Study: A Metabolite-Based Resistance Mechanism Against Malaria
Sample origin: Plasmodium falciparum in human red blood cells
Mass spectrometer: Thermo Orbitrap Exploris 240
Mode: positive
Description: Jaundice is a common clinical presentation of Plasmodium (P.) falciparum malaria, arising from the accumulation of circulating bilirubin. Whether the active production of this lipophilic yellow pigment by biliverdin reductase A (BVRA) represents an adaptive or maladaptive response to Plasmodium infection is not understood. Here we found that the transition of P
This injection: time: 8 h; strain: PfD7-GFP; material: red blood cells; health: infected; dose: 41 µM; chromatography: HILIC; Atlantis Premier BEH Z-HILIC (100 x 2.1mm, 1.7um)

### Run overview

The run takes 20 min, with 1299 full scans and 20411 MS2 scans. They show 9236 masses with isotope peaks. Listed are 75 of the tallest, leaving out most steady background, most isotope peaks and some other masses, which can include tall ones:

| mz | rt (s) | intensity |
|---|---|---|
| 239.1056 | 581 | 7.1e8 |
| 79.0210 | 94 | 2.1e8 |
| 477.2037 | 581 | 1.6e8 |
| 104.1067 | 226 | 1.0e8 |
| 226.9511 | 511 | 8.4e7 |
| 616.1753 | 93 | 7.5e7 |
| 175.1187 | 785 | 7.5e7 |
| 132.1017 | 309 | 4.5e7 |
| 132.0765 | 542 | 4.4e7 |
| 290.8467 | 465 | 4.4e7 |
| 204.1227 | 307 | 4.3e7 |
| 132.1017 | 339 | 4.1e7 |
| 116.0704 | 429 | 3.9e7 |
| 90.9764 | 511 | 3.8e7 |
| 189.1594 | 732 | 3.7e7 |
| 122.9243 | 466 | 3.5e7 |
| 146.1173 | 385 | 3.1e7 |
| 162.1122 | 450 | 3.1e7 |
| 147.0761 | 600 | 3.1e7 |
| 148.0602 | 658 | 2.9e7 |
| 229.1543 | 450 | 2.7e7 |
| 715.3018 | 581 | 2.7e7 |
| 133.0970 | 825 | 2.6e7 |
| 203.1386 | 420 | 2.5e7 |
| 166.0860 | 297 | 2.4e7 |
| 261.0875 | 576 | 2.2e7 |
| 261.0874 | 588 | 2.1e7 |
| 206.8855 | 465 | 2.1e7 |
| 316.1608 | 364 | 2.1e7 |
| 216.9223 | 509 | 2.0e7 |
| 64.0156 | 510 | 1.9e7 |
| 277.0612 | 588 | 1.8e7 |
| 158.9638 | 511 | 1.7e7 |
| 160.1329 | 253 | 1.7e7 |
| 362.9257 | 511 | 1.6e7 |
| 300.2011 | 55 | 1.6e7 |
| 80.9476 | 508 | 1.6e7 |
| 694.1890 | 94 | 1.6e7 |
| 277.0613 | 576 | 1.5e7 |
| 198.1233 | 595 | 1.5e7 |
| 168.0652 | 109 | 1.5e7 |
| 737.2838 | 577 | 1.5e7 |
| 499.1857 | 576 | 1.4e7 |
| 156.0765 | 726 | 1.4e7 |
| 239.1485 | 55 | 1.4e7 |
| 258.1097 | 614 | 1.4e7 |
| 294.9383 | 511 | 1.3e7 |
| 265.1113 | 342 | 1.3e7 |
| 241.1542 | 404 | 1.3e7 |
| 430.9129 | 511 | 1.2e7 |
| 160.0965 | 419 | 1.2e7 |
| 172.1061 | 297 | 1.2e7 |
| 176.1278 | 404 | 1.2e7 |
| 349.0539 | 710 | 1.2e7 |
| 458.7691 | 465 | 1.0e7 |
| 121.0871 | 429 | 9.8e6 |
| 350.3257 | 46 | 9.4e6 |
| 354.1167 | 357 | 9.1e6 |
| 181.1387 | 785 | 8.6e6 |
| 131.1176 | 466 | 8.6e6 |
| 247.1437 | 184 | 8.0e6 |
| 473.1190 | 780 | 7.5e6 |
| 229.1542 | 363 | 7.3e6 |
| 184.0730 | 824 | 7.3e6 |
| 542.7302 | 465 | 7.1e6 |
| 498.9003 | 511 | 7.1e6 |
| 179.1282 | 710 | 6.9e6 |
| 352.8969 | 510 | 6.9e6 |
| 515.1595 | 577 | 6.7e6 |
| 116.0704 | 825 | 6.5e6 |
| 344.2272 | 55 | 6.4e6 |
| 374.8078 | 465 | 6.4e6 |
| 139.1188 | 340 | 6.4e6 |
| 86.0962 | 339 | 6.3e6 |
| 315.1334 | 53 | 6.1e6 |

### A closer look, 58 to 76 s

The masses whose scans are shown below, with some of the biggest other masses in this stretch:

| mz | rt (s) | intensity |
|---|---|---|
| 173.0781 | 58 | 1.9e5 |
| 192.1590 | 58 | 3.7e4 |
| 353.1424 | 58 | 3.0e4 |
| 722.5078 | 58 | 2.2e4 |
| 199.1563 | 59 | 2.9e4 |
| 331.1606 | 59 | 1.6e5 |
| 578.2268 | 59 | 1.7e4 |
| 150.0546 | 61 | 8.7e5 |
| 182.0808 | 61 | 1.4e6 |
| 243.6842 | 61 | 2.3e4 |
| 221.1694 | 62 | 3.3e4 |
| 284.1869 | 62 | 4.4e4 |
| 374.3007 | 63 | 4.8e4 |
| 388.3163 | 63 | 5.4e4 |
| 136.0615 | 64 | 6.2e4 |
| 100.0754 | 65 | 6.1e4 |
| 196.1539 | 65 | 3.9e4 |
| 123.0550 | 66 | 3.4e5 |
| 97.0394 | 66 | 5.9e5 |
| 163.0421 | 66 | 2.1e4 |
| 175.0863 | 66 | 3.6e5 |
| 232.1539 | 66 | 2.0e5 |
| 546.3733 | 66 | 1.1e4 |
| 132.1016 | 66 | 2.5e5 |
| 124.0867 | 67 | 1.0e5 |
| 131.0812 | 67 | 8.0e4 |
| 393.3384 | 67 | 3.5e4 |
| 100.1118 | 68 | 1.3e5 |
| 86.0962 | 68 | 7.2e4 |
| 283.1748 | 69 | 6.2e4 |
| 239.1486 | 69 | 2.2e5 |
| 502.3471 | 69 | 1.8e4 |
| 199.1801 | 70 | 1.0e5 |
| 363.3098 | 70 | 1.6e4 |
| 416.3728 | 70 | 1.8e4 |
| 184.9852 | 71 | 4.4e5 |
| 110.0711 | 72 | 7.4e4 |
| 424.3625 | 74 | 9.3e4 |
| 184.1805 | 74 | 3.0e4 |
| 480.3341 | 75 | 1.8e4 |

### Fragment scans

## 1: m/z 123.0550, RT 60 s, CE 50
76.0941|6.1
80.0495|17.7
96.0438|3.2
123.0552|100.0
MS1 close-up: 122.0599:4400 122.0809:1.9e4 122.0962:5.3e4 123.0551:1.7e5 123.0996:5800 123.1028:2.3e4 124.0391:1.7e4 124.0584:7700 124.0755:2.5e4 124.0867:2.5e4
[M+H]+ of C6H6N2O; best candidate, uncertain: Nicotinamide, NC(=O)c1cccnc1. Estimated probability 0.51.
Chance of each structure for C6H6N2O [M+H]+: Nicotinamide, NC(=O)c1cccnc1 (0.51); Isonicotinamide, NC(=O)c1ccncc1 (0.11); other (0.38)

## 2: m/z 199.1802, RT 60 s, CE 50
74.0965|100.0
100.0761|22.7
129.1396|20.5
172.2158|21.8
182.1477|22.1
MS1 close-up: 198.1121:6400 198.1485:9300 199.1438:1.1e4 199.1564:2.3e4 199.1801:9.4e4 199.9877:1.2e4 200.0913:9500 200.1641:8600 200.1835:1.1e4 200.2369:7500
Peaks explained: 100.0761 C5H10NO+, 74.0965 C4H12N+. Likely formula C11H22N2O ([M+H]+, ion C11H23N2O+). Estimated probability 0.77. Class: Organic carbonic acids and derivatives.
Chance of each structure for C11H22N2O [M+H]+: 3-cyclohexyl-1,1-diethylurea, CCN(CC)C(=O)NC1CCCCC1 (0.44); other (0.56)

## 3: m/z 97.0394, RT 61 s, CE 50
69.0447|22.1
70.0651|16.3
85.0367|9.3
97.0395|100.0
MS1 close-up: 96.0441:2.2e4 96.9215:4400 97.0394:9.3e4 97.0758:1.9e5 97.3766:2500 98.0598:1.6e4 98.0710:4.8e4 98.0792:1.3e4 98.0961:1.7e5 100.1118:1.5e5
Likely formula C4H4N2O ([M+H]+, ion C4H5N2O+). The spectrum may be mixed.

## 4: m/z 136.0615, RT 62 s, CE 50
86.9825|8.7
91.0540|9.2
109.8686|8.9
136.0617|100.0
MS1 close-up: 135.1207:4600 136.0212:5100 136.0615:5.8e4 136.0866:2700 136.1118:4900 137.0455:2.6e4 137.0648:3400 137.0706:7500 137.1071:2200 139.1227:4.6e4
Ion formula probably C5H6N5+.

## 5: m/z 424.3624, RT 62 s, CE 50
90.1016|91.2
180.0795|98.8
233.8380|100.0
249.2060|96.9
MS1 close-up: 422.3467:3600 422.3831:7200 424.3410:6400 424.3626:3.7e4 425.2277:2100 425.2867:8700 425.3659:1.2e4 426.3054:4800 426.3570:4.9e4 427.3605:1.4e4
Ion formula probably C22H50NO6+. This scan alone may not settle the call.

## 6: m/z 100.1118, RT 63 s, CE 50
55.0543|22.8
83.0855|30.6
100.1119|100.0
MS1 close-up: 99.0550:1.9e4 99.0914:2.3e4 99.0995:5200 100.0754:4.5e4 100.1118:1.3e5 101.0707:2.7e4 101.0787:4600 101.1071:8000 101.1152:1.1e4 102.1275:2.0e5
Fragments: 83.0855 C6H11+, 55.0543 C4H7+. Ion formula C6H14N+; adduct and structure open. Estimated probability 1.00.

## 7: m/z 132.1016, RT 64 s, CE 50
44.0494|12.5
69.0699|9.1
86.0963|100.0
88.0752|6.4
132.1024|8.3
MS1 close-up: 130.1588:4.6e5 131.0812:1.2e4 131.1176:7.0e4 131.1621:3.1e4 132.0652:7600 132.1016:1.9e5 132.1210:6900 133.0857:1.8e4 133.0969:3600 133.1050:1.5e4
Assigned product ions: 86.0963 C5H12N+, 69.0699 C5H9+, 44.0494 C2H6N+. Likely Leucine, CC(C)CC(N)C(=O)O or a close isomer (C6H13NO2, [M+H]+). Estimated probability 0.82. Class: Carboxylic acids and derivatives.

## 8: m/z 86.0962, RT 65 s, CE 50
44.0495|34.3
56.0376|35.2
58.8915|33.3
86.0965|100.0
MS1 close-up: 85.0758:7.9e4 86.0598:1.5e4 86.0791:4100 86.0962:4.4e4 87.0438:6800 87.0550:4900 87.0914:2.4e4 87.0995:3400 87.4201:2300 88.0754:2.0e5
Ion formula probably C5H12N+. May be an in-source fragment.

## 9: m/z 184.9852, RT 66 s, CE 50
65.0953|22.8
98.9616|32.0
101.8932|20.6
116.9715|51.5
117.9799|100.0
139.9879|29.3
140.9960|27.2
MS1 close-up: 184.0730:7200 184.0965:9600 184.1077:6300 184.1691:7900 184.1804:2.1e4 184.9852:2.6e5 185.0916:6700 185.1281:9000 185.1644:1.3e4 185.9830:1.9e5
Reads as inorganic or metal-containing ion. Estimated probability 0.80.

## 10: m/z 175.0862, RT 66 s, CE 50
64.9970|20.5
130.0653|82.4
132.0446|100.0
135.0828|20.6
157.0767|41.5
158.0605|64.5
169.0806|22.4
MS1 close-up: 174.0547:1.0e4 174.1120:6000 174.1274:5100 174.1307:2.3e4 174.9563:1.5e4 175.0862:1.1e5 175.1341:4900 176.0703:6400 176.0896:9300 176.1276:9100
Assigned product ions: 132.0446 C8H6NO+, 130.0653 C9H8N+. Ion formula C10H11N2O+; adduct and structure open. Estimated probability 0.99.

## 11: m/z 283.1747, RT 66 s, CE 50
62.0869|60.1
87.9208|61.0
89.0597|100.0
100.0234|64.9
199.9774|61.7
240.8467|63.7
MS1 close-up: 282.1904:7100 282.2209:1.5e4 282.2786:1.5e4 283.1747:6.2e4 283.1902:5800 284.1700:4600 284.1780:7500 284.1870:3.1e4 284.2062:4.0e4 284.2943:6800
[M+H]+ of C12H26O7; best candidate, uncertain: Hexaethylene glycol, OCCOCCOCCOCCOCCOCCO. Much of the strong signal is not assigned to this ion.

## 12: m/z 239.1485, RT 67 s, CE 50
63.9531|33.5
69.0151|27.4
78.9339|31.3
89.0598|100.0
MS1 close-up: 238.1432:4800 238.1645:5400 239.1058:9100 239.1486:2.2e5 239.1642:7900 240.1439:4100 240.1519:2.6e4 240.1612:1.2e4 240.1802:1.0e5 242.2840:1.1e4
Likely formula C10H22O6 ([M+H]+, ion C10H23O6+). Estimated probability 0.71.
Chance of each structure for C10H22O6 [M+H]+: pentaethylene glycol, OCCOCCOCCOCCOCCO (0.48); other (0.52)

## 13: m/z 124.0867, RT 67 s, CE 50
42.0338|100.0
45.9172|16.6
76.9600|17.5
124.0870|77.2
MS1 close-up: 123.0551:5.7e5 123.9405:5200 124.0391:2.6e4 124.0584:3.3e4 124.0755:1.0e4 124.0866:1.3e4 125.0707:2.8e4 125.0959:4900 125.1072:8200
Likely formula C6H9N3 ([M+H]+, ion C6H10N3+). Estimated probability 0.83. The spectrum may be mixed.
Chance of each structure for C6H9N3 [M+H]+: benzene-1,3,5-triamine, Nc1cc(N)cc(N)c1 (0.32); other (0.68)

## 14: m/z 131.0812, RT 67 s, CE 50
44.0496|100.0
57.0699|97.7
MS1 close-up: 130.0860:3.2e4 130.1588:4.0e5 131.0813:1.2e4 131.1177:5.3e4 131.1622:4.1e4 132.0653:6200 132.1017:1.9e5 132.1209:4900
Assigned product ions: 57.0699 C4H9+, 44.0496 C2H6N+. Likely formula C5H10N2O2 ([M+H]+, ion C5H11N2O2+). Estimated probability 0.79. The spectrum may be mixed.

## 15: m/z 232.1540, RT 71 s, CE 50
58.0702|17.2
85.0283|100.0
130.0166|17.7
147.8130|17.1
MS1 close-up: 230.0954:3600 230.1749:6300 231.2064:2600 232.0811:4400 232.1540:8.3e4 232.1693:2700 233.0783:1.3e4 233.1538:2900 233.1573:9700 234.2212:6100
Ion formula C11H22NO4+; adduct and structure open. Estimated probability 1.00.

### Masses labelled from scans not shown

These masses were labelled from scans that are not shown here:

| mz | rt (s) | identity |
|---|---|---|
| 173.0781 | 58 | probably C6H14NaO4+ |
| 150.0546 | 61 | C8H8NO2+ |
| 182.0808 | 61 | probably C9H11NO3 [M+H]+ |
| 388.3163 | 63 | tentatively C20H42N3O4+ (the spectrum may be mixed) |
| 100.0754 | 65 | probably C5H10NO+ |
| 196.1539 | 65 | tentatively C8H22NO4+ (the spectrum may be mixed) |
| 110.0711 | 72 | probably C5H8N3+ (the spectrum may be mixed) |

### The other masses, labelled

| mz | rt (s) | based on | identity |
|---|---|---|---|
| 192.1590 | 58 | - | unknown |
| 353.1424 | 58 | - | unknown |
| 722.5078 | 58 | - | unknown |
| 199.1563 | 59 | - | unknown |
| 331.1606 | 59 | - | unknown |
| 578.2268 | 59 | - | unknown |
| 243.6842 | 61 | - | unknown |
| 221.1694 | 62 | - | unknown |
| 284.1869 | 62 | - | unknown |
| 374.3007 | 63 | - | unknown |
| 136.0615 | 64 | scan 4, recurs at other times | tentatively C5H6N5+ (perhaps background, or a peak's tail) |
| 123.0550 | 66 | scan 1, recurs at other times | tentatively Nicotinamide, C6H6N2O [M+H]+ (perhaps background, or a peak's tail) |
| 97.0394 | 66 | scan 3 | probably C4H4N2O [M+H]+ (the spectrum may be mixed) |
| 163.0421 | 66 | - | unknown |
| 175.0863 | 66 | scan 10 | C10H11N2O+ |
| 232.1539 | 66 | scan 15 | C11H22NO4+ |
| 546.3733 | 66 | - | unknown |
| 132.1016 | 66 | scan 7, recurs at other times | likely Leucine or an isomer, C6H13NO2 [M+H]+ (perhaps background, or a peak's tail) |
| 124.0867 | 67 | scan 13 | probably C6H9N3 [M+H]+ (the spectrum may be mixed) |
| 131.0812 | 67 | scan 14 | probably C5H10N2O2 [M+H]+ (the spectrum may be mixed) |
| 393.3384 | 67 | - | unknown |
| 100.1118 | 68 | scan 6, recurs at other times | C6H14N+ (perhaps background, or a peak's tail) |
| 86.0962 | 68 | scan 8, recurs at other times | tentatively C5H12N+ (perhaps background, or a peak's tail) |
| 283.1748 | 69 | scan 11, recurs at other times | tentatively Hexaethylene glycol, C12H26O7 [M+H]+ (the spectrum may be mixed), usually a lab contaminant (perhaps background, or a peak's tail) |
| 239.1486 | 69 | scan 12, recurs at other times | probably C10H22O6 [M+H]+ (perhaps background, or a peak's tail) |
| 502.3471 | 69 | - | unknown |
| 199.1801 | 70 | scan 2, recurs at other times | probably C11H22N2O [M+H]+ (perhaps background, or a peak's tail) |
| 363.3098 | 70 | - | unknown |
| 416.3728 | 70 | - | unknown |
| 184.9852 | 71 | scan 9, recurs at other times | probably an inorganic or metal-containing ion (perhaps background, or a peak's tail) |
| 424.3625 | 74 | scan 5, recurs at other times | tentatively C22H50NO6+ (perhaps background, or a peak's tail) |
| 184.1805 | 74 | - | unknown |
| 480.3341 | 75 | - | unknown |